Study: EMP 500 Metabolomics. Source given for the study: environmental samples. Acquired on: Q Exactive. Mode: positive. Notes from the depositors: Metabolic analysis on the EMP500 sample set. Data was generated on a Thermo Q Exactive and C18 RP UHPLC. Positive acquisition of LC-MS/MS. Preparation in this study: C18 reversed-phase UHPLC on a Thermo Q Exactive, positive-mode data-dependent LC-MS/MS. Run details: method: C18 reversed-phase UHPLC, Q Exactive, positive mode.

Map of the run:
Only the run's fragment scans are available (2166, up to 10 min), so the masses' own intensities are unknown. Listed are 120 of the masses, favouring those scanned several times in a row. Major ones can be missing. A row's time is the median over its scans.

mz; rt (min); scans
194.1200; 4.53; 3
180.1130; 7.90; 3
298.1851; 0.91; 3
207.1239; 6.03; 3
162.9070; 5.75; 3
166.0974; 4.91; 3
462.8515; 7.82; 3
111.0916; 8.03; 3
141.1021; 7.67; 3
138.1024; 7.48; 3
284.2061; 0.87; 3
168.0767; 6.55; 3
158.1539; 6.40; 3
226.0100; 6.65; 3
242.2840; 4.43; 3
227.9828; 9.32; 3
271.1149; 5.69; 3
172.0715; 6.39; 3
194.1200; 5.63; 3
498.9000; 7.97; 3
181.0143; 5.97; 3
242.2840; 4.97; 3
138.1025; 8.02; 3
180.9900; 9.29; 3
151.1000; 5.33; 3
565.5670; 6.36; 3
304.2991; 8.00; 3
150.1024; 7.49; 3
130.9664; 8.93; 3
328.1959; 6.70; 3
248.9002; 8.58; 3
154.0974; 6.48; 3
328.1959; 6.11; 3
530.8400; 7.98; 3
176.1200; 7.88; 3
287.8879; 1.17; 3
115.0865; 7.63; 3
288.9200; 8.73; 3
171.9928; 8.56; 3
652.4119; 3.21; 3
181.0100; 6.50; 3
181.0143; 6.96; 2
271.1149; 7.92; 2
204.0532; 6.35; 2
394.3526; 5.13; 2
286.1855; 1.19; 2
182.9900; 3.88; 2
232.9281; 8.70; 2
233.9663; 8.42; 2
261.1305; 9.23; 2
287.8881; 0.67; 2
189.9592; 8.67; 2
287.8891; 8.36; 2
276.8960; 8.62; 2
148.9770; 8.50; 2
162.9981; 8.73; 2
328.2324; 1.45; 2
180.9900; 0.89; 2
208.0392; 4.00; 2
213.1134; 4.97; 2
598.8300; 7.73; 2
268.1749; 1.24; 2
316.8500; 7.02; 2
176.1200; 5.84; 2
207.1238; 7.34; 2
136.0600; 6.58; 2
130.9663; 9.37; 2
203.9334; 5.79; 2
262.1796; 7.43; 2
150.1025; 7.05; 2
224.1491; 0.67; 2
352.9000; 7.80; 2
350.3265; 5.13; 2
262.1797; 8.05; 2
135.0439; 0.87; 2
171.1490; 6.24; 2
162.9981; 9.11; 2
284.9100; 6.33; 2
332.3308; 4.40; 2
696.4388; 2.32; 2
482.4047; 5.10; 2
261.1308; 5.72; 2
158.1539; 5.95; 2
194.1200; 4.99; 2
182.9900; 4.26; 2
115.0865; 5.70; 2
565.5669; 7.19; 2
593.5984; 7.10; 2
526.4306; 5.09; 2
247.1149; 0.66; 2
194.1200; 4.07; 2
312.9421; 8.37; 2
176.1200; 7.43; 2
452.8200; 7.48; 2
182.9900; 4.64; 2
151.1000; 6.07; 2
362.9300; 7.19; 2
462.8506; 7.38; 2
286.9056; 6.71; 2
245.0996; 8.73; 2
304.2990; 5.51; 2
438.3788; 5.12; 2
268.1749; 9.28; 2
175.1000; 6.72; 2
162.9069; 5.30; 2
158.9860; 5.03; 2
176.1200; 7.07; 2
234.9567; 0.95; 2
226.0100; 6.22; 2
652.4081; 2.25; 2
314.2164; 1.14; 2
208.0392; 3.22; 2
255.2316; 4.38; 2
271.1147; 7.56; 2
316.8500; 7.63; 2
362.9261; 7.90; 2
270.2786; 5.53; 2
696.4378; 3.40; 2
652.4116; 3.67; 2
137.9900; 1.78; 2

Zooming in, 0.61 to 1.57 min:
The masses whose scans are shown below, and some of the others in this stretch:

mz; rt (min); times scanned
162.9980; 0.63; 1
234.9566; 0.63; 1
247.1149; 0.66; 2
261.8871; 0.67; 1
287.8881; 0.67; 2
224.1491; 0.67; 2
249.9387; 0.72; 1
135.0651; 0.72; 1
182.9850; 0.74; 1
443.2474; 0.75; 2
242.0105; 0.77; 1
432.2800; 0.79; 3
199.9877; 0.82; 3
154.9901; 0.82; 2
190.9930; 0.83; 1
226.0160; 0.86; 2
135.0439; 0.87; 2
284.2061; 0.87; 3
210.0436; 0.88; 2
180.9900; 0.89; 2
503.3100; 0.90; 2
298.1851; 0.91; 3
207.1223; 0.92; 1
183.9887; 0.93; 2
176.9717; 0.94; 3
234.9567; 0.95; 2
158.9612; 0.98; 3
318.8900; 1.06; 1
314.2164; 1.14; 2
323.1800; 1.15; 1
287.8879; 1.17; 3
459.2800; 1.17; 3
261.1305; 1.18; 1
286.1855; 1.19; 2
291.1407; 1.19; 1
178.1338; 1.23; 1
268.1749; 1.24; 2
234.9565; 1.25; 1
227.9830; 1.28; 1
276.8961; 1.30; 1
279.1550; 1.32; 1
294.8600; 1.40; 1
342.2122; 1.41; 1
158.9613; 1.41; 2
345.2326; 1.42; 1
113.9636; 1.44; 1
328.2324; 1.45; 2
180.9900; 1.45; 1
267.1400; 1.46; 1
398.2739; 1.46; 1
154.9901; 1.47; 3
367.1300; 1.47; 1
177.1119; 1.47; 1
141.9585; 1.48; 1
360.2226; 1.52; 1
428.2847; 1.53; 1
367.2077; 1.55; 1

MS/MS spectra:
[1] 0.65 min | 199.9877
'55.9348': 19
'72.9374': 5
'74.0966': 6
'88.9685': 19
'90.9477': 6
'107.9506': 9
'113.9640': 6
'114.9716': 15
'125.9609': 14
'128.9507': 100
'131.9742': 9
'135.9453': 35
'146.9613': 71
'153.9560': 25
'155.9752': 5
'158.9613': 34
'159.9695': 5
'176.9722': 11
Likely inorganic or metal-containing ion. Confidence 0.80.

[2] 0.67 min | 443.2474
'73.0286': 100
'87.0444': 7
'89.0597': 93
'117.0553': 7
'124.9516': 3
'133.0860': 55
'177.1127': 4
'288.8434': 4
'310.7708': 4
Ion C19H39O11+, likely [M+H]+ of C19H38O11; structure open. Confidence 0.76.
Candidates for C19H38O11 [M+H]+, with the chance of each: O=COCCOCCOCCOCCOCCOCCOCCOCCOCCO (in silico): 17% | O=C(O)CCOCCOCCOCCOCCOCCOCCOCCOCCO: 5% | none of these: 78%
Assigned peaks: 177.1127 = C8H17O4+ | 117.0553 = C5H9O3+ | 89.0597 = C4H9O2+ | 87.0444 = C4H7O2+ | 73.0286 = C3H5O2+

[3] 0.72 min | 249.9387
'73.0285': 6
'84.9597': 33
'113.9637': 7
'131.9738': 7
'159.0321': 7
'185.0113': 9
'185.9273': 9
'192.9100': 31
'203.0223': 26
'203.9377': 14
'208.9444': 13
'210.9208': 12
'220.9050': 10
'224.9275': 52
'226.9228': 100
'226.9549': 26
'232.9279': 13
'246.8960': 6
Likely inorganic or metal-containing ion. Confidence 0.80.

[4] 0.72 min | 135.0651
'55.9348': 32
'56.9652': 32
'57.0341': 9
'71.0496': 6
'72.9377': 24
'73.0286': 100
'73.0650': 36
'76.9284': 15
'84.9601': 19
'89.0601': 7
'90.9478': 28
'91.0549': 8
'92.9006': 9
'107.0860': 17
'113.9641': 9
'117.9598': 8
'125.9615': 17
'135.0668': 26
Ion C5H11O4+, likely [M+H]+ of C5H10O4; structure open.

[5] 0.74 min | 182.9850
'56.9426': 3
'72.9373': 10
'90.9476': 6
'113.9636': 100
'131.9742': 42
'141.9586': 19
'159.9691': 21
Likely inorganic or metal-containing ion. Confidence 0.80.

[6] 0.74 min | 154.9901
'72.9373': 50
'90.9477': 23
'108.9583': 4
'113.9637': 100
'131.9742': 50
Likely inorganic or metal-containing ion. Confidence 0.80.

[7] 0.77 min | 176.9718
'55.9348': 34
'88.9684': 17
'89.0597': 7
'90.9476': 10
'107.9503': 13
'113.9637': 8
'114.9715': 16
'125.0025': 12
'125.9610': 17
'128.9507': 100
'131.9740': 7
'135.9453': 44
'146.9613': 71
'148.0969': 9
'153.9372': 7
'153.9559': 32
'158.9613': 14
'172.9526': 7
Likely inorganic or metal-containing ion. Confidence 0.80.

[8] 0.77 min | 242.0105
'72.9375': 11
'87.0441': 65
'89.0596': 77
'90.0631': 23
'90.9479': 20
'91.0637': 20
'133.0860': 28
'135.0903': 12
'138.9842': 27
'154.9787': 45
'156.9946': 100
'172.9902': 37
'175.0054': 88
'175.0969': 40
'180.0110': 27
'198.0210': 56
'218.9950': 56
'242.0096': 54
Probably not a sample metabolite as such: iron adduct ion, FeC8H12NO4+. Confidence 0.78.

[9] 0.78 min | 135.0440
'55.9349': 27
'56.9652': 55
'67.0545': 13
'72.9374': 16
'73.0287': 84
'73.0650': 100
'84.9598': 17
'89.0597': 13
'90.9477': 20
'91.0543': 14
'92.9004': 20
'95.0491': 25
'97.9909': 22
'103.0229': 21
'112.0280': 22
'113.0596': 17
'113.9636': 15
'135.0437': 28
Ion formula probably C8H7O2+. A better scan would help confirm this. Much of the strong signal is not assigned to this ion.

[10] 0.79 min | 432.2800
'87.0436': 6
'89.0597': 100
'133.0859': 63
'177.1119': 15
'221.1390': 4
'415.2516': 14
Likely Nonaethylene glycol, OCCOCCOCCOCCOCCOCCOCCOCCOCCO (C18H38O10, [M+NH4]+). Confidence 0.88. Likely class: Organooxygen compounds.
Candidates for C18H38O10 [M+NH4]+, with the chance of each: Nonaethylene glycol, OCCOCCOCCOCCOCCOCCOCCOCCOCCO: 88% | none of these: 12%
Assigned peaks: 415.2516 = C18H39O10+ (NH3 lost) | 221.1390 = C10H21O5+ (*CCOCCOCCOCCOCCO) | 177.1119 = C8H17O4+ (*CCOCCOCCOCCO) | 89.0597 = C4H9O2+ (*CCOCCO) | 87.0436 = C4H7O2+

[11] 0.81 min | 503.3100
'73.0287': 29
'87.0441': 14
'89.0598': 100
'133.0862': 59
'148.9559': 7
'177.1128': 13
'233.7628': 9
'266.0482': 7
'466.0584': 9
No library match. Ranked ion formulas (unconfirmed): C28H43N2O6+ 0.10. Fragments with one fitting formula: 89.0598 C4H9O2+, 87.0441 C4H7O2+, 73.0287 C3H5O2+. Often a marker: 89.0598 (polyethylene glycol unit); isomers are possible.

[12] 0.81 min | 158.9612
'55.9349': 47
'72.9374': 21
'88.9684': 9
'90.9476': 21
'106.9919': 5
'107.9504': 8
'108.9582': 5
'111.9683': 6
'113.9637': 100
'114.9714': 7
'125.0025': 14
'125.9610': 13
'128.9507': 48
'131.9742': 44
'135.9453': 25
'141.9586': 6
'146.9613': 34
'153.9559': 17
Likely inorganic or metal-containing ion. Confidence 0.80.

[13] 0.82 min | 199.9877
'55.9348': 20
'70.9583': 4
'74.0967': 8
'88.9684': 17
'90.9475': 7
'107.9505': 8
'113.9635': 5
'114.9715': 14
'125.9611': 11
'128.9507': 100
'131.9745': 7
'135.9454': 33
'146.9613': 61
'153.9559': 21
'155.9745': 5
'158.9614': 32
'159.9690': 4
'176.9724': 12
Likely inorganic or metal-containing ion. Confidence 0.80.

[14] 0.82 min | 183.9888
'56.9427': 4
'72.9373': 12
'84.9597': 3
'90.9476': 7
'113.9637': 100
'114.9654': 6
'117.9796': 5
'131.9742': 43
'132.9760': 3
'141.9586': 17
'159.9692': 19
Likely inorganic or metal-containing ion. Confidence 0.80.

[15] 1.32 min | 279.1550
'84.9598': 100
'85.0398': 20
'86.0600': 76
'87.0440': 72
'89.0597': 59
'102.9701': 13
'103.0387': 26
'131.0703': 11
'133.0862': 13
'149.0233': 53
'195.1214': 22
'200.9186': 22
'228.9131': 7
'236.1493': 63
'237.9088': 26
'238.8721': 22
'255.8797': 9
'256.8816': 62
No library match. No formula scored well. Losses from the precursor: HNCO to 236.1493. Fragments with one fitting formula: 103.0387 C4H7O3+, 89.0597 C4H9O2+, 87.0440 C4H7O2+, 86.0600 C4H8NO+, 85.0398 C3H5N2O+. Often a marker: 89.0597 (polyethylene glycol unit); isomers are possible.

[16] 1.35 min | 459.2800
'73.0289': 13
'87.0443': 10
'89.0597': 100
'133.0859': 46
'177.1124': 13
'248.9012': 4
[M+H]+ of C20H42O11; best candidate, uncertain: decaethylene glycol, OCCOCCOCCOCCOCCOCCOCCOCCOCCOCCO. Confidence 0.66. Likely class: Organooxygen compounds.
Candidates for C20H42O11 [M+H]+, with the chance of each: decaethylene glycol, OCCOCCOCCOCCOCCOCCOCCOCCOCCOCCO: 66% | none of these: 34%
Assigned peaks: 177.1124 = C8H17O4+ | 89.0597 = C4H9O2+ | 87.0443 = C4H7O2+ | 73.0289 = C3H5O2+

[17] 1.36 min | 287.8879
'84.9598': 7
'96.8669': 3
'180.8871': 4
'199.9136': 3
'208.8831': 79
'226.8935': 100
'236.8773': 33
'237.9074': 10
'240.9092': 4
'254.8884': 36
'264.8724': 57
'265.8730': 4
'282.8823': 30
Likely inorganic or metal-containing ion. Confidence 0.80.

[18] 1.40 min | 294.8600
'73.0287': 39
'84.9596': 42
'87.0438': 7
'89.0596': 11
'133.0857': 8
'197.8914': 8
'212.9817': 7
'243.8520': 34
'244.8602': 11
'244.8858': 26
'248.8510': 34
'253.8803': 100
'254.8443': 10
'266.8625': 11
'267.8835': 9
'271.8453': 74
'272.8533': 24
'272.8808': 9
Likely inorganic or metal-containing ion. Confidence 0.80.

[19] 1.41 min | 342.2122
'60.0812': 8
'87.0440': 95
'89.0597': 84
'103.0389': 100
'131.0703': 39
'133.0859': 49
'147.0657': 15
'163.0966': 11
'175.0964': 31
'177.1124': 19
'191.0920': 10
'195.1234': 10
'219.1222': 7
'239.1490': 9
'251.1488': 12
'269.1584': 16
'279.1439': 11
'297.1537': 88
[M+NH4]+ of C14H28O8; a weak lead is CCOC(=O)COCCOCCOCCOCCOCCO or something close to it. Confidence 0.51.
Candidates for C14H28O8 [M+NH4]+, with the chance of each: CCOC(=O)COCCOCCOCCOCCOCCO: 42% | none of these: 58%
Assigned peaks: 297.1537 = C12H25O8+ (C2H7N lost) | 279.1439 = C12H23O7+ | 269.1584 = C11H25O7+ (C3H7NO lost) | 251.1488 = C11H23O6+ (C3H9NO2 lost) | 239.1490 = C10H23O6+ | 195.1234 = C8H19O5+ | 177.1124 = C8H17O4+ | 175.0964 = C8H15O4+ | 163.0966 = C7H15O4+ | 147.0657 = C6H11O4+ | 131.0703 = C6H11O3+ | 103.0389 = C4H7O3+ | 89.0597 = C4H9O2+ | 87.0440 = C4H7O2+

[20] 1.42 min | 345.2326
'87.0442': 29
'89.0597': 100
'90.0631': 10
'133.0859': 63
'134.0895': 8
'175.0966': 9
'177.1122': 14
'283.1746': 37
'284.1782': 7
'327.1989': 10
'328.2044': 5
[M+NH4]+ of C14H30O8; best candidate, uncertain: heptaethylene glycol, OCCOCCOCCOCCOCCOCCOCCO. The selected precursor is its M+1 isotope peak. Confidence 0.60.

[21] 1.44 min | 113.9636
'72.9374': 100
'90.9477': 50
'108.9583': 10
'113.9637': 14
Probably not a sample metabolite as such: iron adduct ion, FeC2H4NO+. Confidence 0.97.

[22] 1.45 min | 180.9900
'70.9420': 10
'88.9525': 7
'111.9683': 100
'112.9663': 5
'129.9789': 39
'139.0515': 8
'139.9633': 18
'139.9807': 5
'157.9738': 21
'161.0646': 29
Likely inorganic or metal-containing ion. Confidence 0.80.

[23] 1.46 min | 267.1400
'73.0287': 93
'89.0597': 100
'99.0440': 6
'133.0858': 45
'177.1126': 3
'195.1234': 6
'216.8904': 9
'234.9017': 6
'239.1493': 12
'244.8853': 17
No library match. No formula scored well. Fragments with one fitting formula: 89.0597 C4H9O2+, 73.0287 C3H5O2+. Often a marker: 89.0597 (polyethylene glycol unit); isomers are possible.

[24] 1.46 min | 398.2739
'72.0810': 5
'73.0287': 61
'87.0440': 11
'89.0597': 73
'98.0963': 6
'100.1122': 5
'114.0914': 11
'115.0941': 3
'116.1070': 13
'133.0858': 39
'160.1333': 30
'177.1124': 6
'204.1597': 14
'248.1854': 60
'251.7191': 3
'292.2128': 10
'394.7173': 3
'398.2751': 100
[M+H]+ of C18H39NO8; best candidate, uncertain: CCN(CCOCCOCCOCCO)CCOCCOCCOCCO. Confidence 0.63. Likely class: Benzene and substituted derivatives.
Candidates for C18H39NO8 [M+H]+, with the chance of each: CCN(CCOCCOCCOCCO)CCOCCOCCOCCO: 63% | none of these: 37%
Assigned peaks: 398.2751 = C18H40NO8+ precursor | 292.2128 = C14H30NO5+ | 248.1854 = C12H26NO4+ | 204.1597 = C10H22NO3+ | 177.1124 = C8H17O4+ | 160.1333 = C8H18NO2+ | 116.1070 = C6H14NO+ | 114.0914 = C6H12NO+ | 100.1122 = C6H14N+ | 98.0963 = C6H12N+ | 89.0597 = C4H9O2+ | 87.0440 = C4H7O2+ | 73.0287 = C3H5O2+ | 72.0810 = C4H10N+

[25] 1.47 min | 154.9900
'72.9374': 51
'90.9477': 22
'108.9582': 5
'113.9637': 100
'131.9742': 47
Likely inorganic or metal-containing ion. Confidence 0.80.

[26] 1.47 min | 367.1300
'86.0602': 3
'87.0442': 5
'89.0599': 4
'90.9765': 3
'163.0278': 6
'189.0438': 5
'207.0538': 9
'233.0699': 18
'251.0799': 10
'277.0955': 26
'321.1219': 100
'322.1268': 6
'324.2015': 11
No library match. Ranked ion formulas (unconfirmed): C20H19N2O5+ 0.63. The first would be C20H18N2O5 as [M+H]+. Assuming C20H19N2O5+: assigned product ions: 321.1219 C19H17N2O3+, 277.0955 C17H13N2O2+, 251.0799 C15H11N2O2+, 233.0699 C15H9N2O+, 87.0442 C4H7O2+.

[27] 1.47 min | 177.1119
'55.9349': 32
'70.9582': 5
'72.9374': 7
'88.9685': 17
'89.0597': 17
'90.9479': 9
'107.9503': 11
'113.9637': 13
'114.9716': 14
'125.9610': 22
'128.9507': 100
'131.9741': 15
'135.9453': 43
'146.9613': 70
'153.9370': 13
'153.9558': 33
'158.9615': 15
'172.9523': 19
Likely inorganic or metal-containing ion. Confidence 0.80.

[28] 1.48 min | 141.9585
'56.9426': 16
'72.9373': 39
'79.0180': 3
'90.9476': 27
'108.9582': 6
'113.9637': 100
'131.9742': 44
Likely inorganic or metal-containing ion. Confidence 0.80.

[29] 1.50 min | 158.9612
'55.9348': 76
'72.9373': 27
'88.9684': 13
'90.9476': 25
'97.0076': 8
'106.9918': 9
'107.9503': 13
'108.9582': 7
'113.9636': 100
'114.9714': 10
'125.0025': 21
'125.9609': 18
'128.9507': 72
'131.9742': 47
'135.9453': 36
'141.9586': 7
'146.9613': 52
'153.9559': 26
Likely inorganic or metal-containing ion. Confidence 0.80.

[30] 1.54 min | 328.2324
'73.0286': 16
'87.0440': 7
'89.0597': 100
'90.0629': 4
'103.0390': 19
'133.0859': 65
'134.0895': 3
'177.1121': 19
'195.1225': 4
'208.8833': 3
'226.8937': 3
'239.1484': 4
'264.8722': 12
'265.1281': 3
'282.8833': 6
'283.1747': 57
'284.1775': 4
[M+NH4]+ of C14H30O7; best candidate, uncertain: CCOCCOCCOCCOCCOCCOCCO. Confidence 0.60. Likely class: Organooxygen compounds.
Candidates for C14H30O7 [M+NH4]+, with the chance of each: CCOCCOCCOCCOCCOCCOCCO: 60% | none of these: 40%
Assigned peaks: 283.1747 = C12H27O7+ (C2H7N lost) | 239.1484 = C10H23O6+ (C4H11NO lost) | 177.1121 = C8H17O4+ | 103.0390 = C4H7O3+ | 89.0597 = C4H9O2+ | 87.0440 = C4H7O2+ | 73.0286 = C3H5O2+

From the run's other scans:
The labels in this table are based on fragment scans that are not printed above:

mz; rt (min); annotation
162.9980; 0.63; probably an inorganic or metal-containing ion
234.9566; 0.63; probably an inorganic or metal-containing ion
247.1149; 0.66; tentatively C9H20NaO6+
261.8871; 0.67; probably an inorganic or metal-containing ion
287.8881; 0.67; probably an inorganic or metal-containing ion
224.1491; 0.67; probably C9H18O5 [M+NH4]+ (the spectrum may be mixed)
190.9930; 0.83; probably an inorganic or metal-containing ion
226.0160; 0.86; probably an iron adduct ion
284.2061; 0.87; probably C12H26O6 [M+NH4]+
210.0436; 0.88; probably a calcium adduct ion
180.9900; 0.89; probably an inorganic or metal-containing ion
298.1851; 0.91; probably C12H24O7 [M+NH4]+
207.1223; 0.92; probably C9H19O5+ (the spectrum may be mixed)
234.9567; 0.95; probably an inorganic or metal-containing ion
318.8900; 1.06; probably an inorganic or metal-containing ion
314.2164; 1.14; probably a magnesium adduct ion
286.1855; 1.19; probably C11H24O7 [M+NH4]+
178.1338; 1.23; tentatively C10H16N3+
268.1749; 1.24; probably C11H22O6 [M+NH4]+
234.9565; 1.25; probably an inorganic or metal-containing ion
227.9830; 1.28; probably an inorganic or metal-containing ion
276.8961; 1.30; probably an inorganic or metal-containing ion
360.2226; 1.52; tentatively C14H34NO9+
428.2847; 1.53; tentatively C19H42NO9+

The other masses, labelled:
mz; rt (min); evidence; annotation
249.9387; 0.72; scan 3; probably an inorganic or metal-containing ion
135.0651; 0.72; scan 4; probably C5H10O4 [M+H]+
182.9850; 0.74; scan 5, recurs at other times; probably an inorganic or metal-containing ion (perhaps background, or a peak's tail)
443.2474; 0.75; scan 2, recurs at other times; probably C19H38O11 [M+H]+ (perhaps background, or a peak's tail)
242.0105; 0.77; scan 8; probably an iron adduct ion
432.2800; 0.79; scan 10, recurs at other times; likely Nonaethylene glycol, C18H38O10 [M+NH4]+, usually a lab contaminant (perhaps background, or a peak's tail)
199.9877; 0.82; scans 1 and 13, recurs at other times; probably an inorganic or metal-containing ion (perhaps background, or a peak's tail)
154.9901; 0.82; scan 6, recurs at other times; probably an inorganic or metal-containing ion (perhaps background, or a peak's tail)
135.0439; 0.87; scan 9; tentatively C8H7O2+ (the spectrum may be mixed)
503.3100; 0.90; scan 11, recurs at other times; unassigned (perhaps background, or a peak's tail)
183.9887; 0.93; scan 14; probably an inorganic or metal-containing ion
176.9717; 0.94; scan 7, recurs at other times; probably an inorganic or metal-containing ion (perhaps background, or a peak's tail)
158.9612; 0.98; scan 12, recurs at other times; probably an inorganic or metal-containing ion (perhaps background, or a peak's tail)
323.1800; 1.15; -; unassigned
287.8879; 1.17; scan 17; probably an inorganic or metal-containing ion
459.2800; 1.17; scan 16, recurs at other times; tentatively decaethylene glycol, C20H42O11 [M+H]+, usually a lab contaminant (perhaps background, or a peak's tail)
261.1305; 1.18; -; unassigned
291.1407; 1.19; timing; probably [M+Na]+ of the molecule that gives 286.1855 (C11H24O7)
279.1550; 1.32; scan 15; unassigned
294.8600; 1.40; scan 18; probably an inorganic or metal-containing ion
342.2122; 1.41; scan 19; tentatively CCOC(=O)COCCOCCOCCOCCOCCO or an isomer, C14H28O8 [M+NH4]+, usually a lab contaminant
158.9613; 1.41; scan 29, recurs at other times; probably an inorganic or metal-containing ion (perhaps background, or a peak's tail)
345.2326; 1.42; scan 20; perhaps an isotope peak of C14H34NO8+
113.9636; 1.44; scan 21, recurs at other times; probably an iron adduct ion (perhaps background, or a peak's tail)
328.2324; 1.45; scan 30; tentatively CCOCCOCCOCCOCCOCCOCCO, C14H30O7 [M+NH4]+, usually a lab contaminant
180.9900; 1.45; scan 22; probably an inorganic or metal-containing ion
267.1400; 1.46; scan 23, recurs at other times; unassigned (perhaps background, or a peak's tail)
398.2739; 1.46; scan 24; tentatively CCN(CCOCCOCCOCCO)CCOCCOCCOCCO, C18H39NO8 [M+H]+, usually a lab contaminant
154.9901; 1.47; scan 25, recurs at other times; probably an inorganic or metal-containing ion (perhaps background, or a peak's tail)
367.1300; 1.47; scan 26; unassigned
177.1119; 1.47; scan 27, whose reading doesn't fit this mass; unassigned
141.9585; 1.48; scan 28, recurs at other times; probably an inorganic or metal-containing ion (perhaps background, or a peak's tail)
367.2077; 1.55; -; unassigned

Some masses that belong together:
- At 1.19 min, 2 masses probably come from one molecule, C11H24O7: 286.1855 [M+NH4]+ and 291.1407 [M+Na]+.